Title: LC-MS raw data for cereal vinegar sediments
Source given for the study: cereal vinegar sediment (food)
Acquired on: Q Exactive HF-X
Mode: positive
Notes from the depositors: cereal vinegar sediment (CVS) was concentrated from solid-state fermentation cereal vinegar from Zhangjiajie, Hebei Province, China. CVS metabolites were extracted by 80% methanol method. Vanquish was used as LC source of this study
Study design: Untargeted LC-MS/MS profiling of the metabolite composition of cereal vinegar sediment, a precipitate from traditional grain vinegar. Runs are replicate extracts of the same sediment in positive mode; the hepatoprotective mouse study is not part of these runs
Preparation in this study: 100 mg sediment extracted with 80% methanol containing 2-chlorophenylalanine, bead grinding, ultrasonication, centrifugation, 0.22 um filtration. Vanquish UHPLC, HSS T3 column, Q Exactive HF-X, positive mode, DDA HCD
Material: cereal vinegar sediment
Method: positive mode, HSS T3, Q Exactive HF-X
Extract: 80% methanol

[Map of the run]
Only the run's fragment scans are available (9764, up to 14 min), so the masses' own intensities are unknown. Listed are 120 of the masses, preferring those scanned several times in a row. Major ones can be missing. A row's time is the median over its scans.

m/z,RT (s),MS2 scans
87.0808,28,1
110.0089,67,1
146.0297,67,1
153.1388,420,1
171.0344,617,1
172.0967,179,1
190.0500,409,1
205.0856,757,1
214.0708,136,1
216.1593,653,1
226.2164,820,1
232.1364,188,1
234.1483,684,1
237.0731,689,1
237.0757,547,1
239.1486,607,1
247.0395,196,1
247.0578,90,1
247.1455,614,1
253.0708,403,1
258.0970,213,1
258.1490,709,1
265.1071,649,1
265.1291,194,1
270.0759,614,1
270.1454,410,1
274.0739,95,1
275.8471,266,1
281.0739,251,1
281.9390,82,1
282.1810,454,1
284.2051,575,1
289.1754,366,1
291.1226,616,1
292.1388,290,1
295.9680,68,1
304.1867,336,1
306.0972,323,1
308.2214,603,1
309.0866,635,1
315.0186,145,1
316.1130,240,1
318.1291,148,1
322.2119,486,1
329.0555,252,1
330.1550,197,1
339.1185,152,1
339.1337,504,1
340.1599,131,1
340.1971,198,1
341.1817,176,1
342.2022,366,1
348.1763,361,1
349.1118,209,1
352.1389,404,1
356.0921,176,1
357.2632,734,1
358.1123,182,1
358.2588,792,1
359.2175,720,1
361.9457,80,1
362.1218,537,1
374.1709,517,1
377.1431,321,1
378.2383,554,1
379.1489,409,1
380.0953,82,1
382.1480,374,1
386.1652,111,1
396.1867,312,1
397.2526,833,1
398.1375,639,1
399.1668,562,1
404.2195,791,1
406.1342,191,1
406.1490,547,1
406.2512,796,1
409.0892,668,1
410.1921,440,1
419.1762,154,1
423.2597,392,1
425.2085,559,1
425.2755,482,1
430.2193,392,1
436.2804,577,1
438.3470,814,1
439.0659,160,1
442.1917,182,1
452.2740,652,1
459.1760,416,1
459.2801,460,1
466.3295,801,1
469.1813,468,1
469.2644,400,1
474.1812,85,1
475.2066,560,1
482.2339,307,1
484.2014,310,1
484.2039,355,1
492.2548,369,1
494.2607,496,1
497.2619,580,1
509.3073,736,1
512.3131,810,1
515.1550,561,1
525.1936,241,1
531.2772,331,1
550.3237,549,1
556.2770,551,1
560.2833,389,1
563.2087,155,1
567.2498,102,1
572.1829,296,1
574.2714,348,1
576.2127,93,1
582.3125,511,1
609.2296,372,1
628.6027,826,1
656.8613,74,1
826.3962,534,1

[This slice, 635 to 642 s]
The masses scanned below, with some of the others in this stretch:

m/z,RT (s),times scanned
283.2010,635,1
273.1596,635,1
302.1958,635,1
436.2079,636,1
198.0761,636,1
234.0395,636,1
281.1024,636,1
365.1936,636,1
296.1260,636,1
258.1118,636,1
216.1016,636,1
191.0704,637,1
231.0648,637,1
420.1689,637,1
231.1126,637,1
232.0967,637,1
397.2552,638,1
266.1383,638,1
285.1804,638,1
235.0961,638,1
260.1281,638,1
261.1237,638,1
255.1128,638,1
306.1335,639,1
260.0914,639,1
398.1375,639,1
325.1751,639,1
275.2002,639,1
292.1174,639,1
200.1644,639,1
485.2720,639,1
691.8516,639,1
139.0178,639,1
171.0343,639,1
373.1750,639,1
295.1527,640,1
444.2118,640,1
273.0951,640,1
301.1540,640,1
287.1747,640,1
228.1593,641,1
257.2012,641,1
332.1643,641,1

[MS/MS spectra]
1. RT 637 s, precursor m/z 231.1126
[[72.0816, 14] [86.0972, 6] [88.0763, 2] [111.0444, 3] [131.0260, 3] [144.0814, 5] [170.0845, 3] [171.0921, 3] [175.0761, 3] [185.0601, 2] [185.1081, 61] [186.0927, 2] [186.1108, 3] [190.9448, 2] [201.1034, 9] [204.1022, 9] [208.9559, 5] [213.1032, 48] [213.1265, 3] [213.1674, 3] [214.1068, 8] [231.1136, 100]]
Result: Ion C13H15N2O2+, likely [M+H]+ of C13H14N2O2; structure open.
Assigned peaks: 72.0816 C4H10N+; 111.0444 C6H7O2+; 144.0814 C10H10N+ (C3H5NO2 lost); 171.0921 C11H11N2+ (C2H4O2 lost); 175.0761 C11H11O2+ (C2H4N2 lost); 185.1081 C12H13N2+ (CH2O2 lost); 201.1034 C12H13N2O+ (CH2O lost); 204.1022 C12H14NO2+ (HCN lost); 213.1032 C13H13N2O+ (H2O lost); 231.1136 C13H15N2O2+ precursor

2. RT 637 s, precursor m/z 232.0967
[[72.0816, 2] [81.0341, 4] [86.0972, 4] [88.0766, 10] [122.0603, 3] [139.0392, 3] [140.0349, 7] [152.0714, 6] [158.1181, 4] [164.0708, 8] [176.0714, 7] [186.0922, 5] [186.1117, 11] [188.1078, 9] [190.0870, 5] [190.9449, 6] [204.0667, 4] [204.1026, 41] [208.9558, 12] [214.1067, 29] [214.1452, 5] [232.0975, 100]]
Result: Best ion formula, uncertain: C13H14NO3+. May be an in-source fragment.
Assigned peaks: 81.0341 C5H5O+; 122.0603 C7H8NO+; 139.0392 C7H7O3+ (C6H7N lost); 140.0349 C6H6NO3+ (C7H8 lost); 152.0714 C8H10NO2+ (C5H4O lost); 164.0708 C9H10NO2+ (C4H4O lost); 176.0714 C10H10NO2+ (C3H4O lost); 186.0922 C12H12NO+ (CH2O2 lost); 188.1078 C12H14NO+ (CO2 lost); 190.0870 C11H12NO2+ (C2H2O lost); 204.0667 C11H10NO3+ (C2H4 lost); 204.1026 C12H14NO2+ (CO lost); 232.0975 C13H14NO3+ precursor

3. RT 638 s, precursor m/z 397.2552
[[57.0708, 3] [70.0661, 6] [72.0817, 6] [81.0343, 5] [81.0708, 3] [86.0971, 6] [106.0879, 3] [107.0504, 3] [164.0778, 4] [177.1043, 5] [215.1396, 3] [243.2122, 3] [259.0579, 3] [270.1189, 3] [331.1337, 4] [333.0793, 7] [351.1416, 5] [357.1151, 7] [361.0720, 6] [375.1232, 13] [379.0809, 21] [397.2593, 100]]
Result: Low-mass fragments fit 86.0971 C5H12N+, 81.0708 C6H9+, 81.0343 C5H5O+. Commonly read as 86.0971 (leucine or isoleucine immonium), though other structures fit. No confident formula. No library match.

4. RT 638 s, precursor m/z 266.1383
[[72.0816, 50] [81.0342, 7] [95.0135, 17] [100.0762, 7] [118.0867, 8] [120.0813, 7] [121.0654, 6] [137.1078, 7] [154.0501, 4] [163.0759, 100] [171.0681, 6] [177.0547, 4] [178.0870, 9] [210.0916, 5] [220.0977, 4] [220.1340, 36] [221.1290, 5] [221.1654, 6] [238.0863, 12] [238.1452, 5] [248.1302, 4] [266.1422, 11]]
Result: Ion formula C14H20NO4+; adduct and structure open.
Assigned peaks: 72.0816 C4H10N+; 81.0342 C5H5O+; 95.0135 C5H3O2+; 100.0762 C5H10NO+; 118.0867 C5H12NO2+; 120.0813 C8H10N+; 121.0654 C8H9O+; 154.0501 C7H8NO3+; 163.0759 C10H11O2+; 177.0547 C10H9O3+ (C4H11NO lost); 178.0870 C10H12NO2+ (C4H8O2 lost); 220.0977 C12H14NO3+ (C2H6O lost); 220.1340 C13H18NO2+ (CH2O2 lost); 238.1452 C13H20NO3+ (CO lost); 248.1302 C14H18NO3+ (H2O lost); 266.1422 C14H20NO4+ precursor

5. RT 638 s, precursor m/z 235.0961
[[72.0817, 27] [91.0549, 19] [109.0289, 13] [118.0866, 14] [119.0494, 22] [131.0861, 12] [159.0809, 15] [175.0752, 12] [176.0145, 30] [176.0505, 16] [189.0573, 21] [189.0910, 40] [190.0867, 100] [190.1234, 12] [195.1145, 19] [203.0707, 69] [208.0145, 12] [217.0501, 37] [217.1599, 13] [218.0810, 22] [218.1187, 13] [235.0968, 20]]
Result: Ion formula C13H15O4+; adduct and structure open.

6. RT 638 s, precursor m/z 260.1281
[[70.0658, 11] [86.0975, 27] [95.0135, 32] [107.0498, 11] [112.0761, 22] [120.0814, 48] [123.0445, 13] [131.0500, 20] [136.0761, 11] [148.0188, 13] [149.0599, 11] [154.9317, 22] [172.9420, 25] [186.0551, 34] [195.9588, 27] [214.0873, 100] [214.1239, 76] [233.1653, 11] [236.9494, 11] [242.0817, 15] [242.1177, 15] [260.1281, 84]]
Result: Ion formula C15H18NO3+; adduct and structure open. Class: Carboxylic acids and derivatives.
Assigned peaks: 70.0658 C4H8N+; 86.0975 C5H12N+; 95.0135 C5H3O2+; 107.0498 C7H7O+; 112.0761 C6H10NO+; 120.0814 C8H10N+; 123.0445 C7H7O2+; 131.0500 C9H7O+; 136.0761 C8H10NO+; 149.0599 C9H9O2+; 186.0551 C11H8NO2+ (C4H10O lost); 214.0873 C13H12NO2+ (C2H6O lost); 214.1239 C14H16NO+ (CH2O2 lost); 242.1177 C15H16NO2+ (H2O lost); 260.1281 C15H18NO3+ precursor

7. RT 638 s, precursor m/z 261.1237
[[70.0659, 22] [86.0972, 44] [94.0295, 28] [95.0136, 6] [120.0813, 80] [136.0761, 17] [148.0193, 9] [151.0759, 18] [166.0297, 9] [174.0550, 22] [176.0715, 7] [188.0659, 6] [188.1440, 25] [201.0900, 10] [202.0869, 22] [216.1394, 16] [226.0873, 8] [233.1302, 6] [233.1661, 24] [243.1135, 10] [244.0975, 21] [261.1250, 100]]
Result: Likely cyclo(tyrosyl-prolyl), O=C1NC(Cc2ccc(O)cc2)C(=O)N2CCCC12 or a close isomer (C14H16N2O3, [M+H]+). Class: Carboxylic acids and derivatives.
Assigned peaks: 70.0659 C4H8N+; 86.0972 C5H12N+; 94.0295 C5H4NO+; 95.0136 C5H3O2+; 120.0813 C8H10N+; 136.0761 C8H10NO+; 151.0759 C9H11O2+; 174.0550 C10H8NO2+ (C4H9NO lost); 176.0715 C10H10NO2+ (C4H7NO lost); 202.0869 C12H12NO2+ (C2H5NO lost); 226.0873 C14H12NO2+ (H2O + NH3 lost); 233.1302 C13H17N2O2+ (CO lost); 243.1135 C14H15N2O2+ (H2O lost); 244.0975 C14H14NO3+ (NH3 lost); 261.1250 C14H17N2O3+ precursor
Structure candidates for C14H16N2O3 [M+H]+, most likely first: cyclo(tyrosyl-prolyl), O=C1NC(Cc2ccc(O)cc2)C(=O)N2CCCC12 10%; something else 90%

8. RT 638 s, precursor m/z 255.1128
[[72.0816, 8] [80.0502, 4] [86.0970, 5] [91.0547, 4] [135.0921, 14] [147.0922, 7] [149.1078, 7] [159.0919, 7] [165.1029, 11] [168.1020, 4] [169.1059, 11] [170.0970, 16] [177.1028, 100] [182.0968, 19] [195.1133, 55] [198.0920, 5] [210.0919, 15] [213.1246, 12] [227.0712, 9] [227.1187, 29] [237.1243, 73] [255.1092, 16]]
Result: Mass differences fit CO to 227.1187, CH3NO to 210.0919. Low-mass fragments fit 170.0970 C12H12N+, 165.1029 C9H13N2O+, 159.0919 C10H11N2+, 149.1078 C9H13N2+, 147.0922 C9H11N2+, 135.0921 C8H11N2+, 72.0816 C4H10N+. No confident formula. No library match.

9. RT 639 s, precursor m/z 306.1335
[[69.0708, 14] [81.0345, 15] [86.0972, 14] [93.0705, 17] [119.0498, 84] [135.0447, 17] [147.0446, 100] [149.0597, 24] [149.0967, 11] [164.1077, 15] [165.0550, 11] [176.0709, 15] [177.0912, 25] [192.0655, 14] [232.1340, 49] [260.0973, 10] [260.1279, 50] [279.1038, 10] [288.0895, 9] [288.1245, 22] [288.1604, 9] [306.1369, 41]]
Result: Ion formula C16H20NO5+; adduct and structure open.
Assigned peaks: 69.0708 C5H9+; 81.0345 C5H5O+; 86.0972 C5H12N+; 93.0705 C7H9+; 119.0498 C8H7O+; 135.0447 C8H7O2+; 147.0446 C9H7O2+; 149.0597 C9H9O2+; 149.0967 C10H13O+; 164.1077 C10H14NO+; 165.0550 C9H9O3+; 176.0709 C10H10NO2+; 177.0912 C11H13O2+; 192.0655 C10H10NO3+; 232.1340 C14H18NO2+ (C2H2O3 lost); 288.1245 C16H18NO4+ (H2O lost); 306.1369 C16H20NO5+ precursor

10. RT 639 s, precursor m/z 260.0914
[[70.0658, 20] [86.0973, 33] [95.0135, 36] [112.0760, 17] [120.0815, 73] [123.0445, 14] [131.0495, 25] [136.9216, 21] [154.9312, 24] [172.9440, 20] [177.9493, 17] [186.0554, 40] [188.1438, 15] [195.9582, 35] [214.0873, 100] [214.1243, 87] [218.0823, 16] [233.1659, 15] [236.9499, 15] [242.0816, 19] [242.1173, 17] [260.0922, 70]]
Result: [M+H]+ of C14H13NO4; a weak lead is 2-(furan-2-carbonylamino)-3-phenylpropanoic acid, O=C(NC(Cc1ccccc1)C(=O)O)c1ccco1 or something close to it.
Assigned peaks: 70.0658 C4H8N+; 95.0135 C5H3O2+; 112.0760 C6H10NO+; 120.0815 C8H10N+; 123.0445 C7H7O2+; 131.0495 C9H7O+; 186.0554 C11H8NO2+ (C3H6O2 lost); 214.0873 C13H12NO2+ (CH2O2 lost); 218.0823 C12H12NO3+ (C2H2O lost); 242.0816 C14H12NO3+ (H2O lost); 260.0922 C14H14NO4+ precursor
Structure candidates for C14H13NO4 [M+H]+, most likely first: 2-(furan-2-carbonylamino)-3-phenylpropanoic acid, O=C(NC(Cc1ccccc1)C(=O)O)c1ccco1 23%; something else 77%

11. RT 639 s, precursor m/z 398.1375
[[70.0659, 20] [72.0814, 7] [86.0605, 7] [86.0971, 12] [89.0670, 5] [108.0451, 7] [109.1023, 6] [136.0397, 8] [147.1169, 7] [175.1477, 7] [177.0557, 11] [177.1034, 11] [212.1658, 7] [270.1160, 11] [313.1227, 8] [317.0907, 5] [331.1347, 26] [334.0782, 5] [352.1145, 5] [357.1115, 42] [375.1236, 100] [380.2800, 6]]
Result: Low-mass fragments fit 147.1169 C11H15+, 109.1023 C8H13+, 108.0451 C6H6NO+, 86.0971 C5H12N+, 86.0605 C4H8NO+, 72.0814 C4H10N+, 70.0659 C4H8N+. Commonly read as 70.0659 (proline immonium), though other structures fit. No confident formula. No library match.

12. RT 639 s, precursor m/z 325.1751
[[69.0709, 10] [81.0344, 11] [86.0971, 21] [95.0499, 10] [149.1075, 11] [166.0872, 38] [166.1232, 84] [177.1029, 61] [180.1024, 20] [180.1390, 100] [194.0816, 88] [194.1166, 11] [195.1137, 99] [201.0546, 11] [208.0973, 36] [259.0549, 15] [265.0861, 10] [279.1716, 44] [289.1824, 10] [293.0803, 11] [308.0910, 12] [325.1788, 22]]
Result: Mass differences fit CH2O2 to 279.1716. Formula candidates: C16H25N2O5+ 0.89. The first would be C16H24N2O5 as [M+H]+. If C16H25N2O5+: fragments: 279.1716 C15H23N2O3+, 208.0973 C11H14NO3+, 195.1137 C10H15N2O2+, 194.0816 C10H12NO3+, 180.1390 C11H18NO+, 180.1024 C10H14NO2+, 177.1029 C10H13N2O+, 166.1232 C10H16NO+, 166.0872 C9H12NO2+, 149.1075 C9H13N2+, 95.0499 C6H7O+, 86.0971 C5H12N+, 81.0344 C5H5O+, 69.0709 C5H9+. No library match.

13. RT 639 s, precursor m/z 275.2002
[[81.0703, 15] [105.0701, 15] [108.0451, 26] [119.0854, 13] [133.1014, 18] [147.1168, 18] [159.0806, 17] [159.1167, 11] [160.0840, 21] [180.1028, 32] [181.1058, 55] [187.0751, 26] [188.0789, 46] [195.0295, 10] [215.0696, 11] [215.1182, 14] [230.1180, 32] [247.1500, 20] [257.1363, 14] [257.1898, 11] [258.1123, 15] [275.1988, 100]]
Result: Low-mass fragments fit 133.1014 C10H13+, 105.0701 C8H9+, 81.0703 C6H9+. No confident formula. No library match.

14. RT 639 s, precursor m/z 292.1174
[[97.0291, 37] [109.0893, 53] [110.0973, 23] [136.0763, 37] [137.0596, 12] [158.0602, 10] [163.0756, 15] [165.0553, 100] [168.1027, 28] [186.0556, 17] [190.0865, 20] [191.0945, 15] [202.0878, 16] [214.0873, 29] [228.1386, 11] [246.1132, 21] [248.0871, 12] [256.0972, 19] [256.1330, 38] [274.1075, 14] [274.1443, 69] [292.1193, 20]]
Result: Ion C15H18NO5+, likely [M+H]+ of C15H17NO5; structure open.
Assigned peaks: 97.0291 C5H5O2+; 110.0973 C7H12N+; 136.0763 C8H10NO+; 137.0596 C8H9O2+; 158.0602 C10H8NO+; 163.0756 C10H11O2+; 165.0553 C9H9O3+; 168.1027 C9H14NO2+; 186.0556 C11H8NO2+; 190.0865 C11H12NO2+; 191.0945 C11H13NO2+•; 202.0878 C12H12NO2+ (C3H6O3 lost); 214.0873 C13H12NO2+ (C2H6O3 lost); 246.1132 C14H16NO3+ (CH2O2 lost); 256.0972 C15H14NO3+ (2 H2O lost); 292.1193 C15H18NO5+ precursor

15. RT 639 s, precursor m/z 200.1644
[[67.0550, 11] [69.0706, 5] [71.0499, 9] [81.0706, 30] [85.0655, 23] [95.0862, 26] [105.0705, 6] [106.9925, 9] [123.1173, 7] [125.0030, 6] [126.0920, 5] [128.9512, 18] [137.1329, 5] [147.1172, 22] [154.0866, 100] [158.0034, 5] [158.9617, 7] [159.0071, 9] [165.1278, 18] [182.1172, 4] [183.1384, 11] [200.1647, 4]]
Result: Best ion formula, uncertain: C11H22NO2+.
Assigned peaks: 67.0550 C5H7+; 69.0706 C5H9+; 71.0499 C4H7O+; 81.0706 C6H9+; 85.0655 C5H9O+; 95.0862 C7H11+; 105.0705 C8H9+; 123.1173 C9H15+ (C2H7NO2 lost); 126.0920 C7H12NO+ (C4H10O lost); 137.1329 C10H17+ (CH5NO2 lost); 147.1172 C11H15+ (2 H2O + NH3 lost); 165.1278 C11H17O+ (H2O + NH3 lost); 183.1384 C11H19O2+ (NH3 lost); 200.1647 C11H22NO2+ precursor

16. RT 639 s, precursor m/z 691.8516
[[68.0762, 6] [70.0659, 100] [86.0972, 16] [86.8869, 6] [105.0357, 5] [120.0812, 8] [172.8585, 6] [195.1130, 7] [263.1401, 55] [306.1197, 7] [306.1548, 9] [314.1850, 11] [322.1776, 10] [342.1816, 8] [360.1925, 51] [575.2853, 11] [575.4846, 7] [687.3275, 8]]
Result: Low-mass fragments fit 120.0812 C8H10N+, 86.0972 C5H12N+, 70.0659 C4H8N+. Commonly read as 86.0972 (leucine or isoleucine immonium), 70.0659 (proline immonium), though other structures fit. No confident formula. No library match.

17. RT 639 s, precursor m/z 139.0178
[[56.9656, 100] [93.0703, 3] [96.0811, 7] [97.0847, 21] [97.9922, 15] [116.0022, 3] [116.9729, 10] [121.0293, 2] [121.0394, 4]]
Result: Likely calcium adduct ion: CaC4H7N2O+.

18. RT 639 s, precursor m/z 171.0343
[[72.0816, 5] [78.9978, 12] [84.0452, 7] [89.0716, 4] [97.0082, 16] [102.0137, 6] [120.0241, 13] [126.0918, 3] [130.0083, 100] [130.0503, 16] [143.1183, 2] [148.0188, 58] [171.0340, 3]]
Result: Low-mass fragments fit 84.0452 C4H6NO+. No confident formula. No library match.

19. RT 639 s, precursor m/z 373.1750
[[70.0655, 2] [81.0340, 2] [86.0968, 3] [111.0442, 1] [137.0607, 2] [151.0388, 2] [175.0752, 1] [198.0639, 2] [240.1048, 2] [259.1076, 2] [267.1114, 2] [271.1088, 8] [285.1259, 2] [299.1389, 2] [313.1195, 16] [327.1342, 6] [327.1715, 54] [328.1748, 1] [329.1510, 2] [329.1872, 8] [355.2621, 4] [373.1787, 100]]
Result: Best ion formula, uncertain: C20H25N2O5+.
Assigned peaks: 86.0968 C5H12N+; 271.1088 C15H15N2O3+; 313.1195 C17H17N2O4+ (C3H8O lost); 327.1342 C18H19N2O4+ (C2H6O lost); 327.1715 C19H23N2O3+ (CH2O2 lost); 329.1510 C18H21N2O4+ (C2H4O lost); 329.1872 C19H25N2O3+ (CO2 lost); 373.1787 C20H25N2O5+ precursor

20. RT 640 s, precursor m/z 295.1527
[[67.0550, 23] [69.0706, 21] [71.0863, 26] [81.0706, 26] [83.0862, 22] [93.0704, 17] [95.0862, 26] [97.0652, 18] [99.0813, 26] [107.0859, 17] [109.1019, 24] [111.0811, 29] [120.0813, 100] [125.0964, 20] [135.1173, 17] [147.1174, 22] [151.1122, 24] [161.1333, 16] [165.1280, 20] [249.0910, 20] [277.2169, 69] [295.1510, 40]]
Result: Low-mass fragments fit 165.1280 C11H17O+, 151.1122 C10H15O+, 147.1174 C11H15+, 135.1173 C10H15+, 125.0964 C8H13O+, 120.0813 C8H10N+, 111.0811 C7H11O+, 109.1019 C8H13+, 107.0859 C8H11+, 99.0813 C6H11O+, 97.0652 C6H9O+, 95.0862 C7H11+, 93.0704 C7H9+, 83.0862 C6H11+, 81.0706 C6H9+, 71.0863 C5H11+, 69.0706 C5H9+, 67.0550 C5H7+. Commonly read as 120.0813 (phenylalanine immonium), though other structures fit. No confident formula. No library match.

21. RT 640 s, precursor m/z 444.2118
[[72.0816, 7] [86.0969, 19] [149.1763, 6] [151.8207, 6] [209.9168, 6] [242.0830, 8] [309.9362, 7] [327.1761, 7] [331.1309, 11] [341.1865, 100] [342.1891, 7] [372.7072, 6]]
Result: Low-mass fragments fit 86.0969 C5H12N+, 72.0816 C4H10N+. Commonly read as 86.0969 (leucine or isoleucine immonium), though other structures fit. Formula candidates: C19H36NNaO7P+ 0.46. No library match.

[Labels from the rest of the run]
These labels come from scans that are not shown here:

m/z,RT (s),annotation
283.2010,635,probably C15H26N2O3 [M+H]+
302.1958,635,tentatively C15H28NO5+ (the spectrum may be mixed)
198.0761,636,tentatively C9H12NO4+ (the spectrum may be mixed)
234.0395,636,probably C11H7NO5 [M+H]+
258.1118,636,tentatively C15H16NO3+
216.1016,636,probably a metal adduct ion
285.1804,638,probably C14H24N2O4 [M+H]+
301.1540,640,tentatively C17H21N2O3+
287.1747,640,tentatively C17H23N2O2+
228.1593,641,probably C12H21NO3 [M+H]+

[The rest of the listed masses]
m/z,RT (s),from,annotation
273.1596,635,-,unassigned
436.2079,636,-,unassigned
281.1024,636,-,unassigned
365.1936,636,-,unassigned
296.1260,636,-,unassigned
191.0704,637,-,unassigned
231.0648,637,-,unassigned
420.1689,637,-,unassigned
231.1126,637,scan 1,probably C13H14N2O2 [M+H]+
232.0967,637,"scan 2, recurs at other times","tentatively C13H14NO3+ (perhaps background, or a peak's tail)"
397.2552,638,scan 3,unassigned
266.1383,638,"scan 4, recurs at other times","C14H20NO4+ (perhaps background, or a peak's tail)"
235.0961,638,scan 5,probably C13H15O4+
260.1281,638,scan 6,C15H18NO3+
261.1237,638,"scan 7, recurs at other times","likely cyclo(tyrosyl-prolyl) or an isomer, C14H16N2O3 [M+H]+ (perhaps background, or a peak's tail)"
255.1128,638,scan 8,unassigned
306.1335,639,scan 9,C16H20NO5+
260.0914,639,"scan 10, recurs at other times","tentatively 2-(furan-2-carbonylamino)-3-phenylpropanoic acid or an isomer, C14H13NO4 [M+H]+ (perhaps background, or a peak's tail)"
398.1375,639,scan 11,unassigned
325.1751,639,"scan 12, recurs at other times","unassigned (perhaps background, or a peak's tail)"
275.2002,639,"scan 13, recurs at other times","unassigned (perhaps background, or a peak's tail)"
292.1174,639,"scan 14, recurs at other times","probably C15H17NO5 [M+H]+ (perhaps background, or a peak's tail)"
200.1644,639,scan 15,tentatively C11H22NO2+
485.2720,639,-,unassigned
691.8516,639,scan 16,unassigned
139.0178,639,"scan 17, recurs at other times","probably a calcium adduct ion (perhaps background, or a peak's tail)"
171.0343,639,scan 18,unassigned
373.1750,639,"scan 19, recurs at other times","tentatively C20H25N2O5+ (perhaps background, or a peak's tail)"
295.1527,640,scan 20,unassigned
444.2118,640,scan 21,unassigned
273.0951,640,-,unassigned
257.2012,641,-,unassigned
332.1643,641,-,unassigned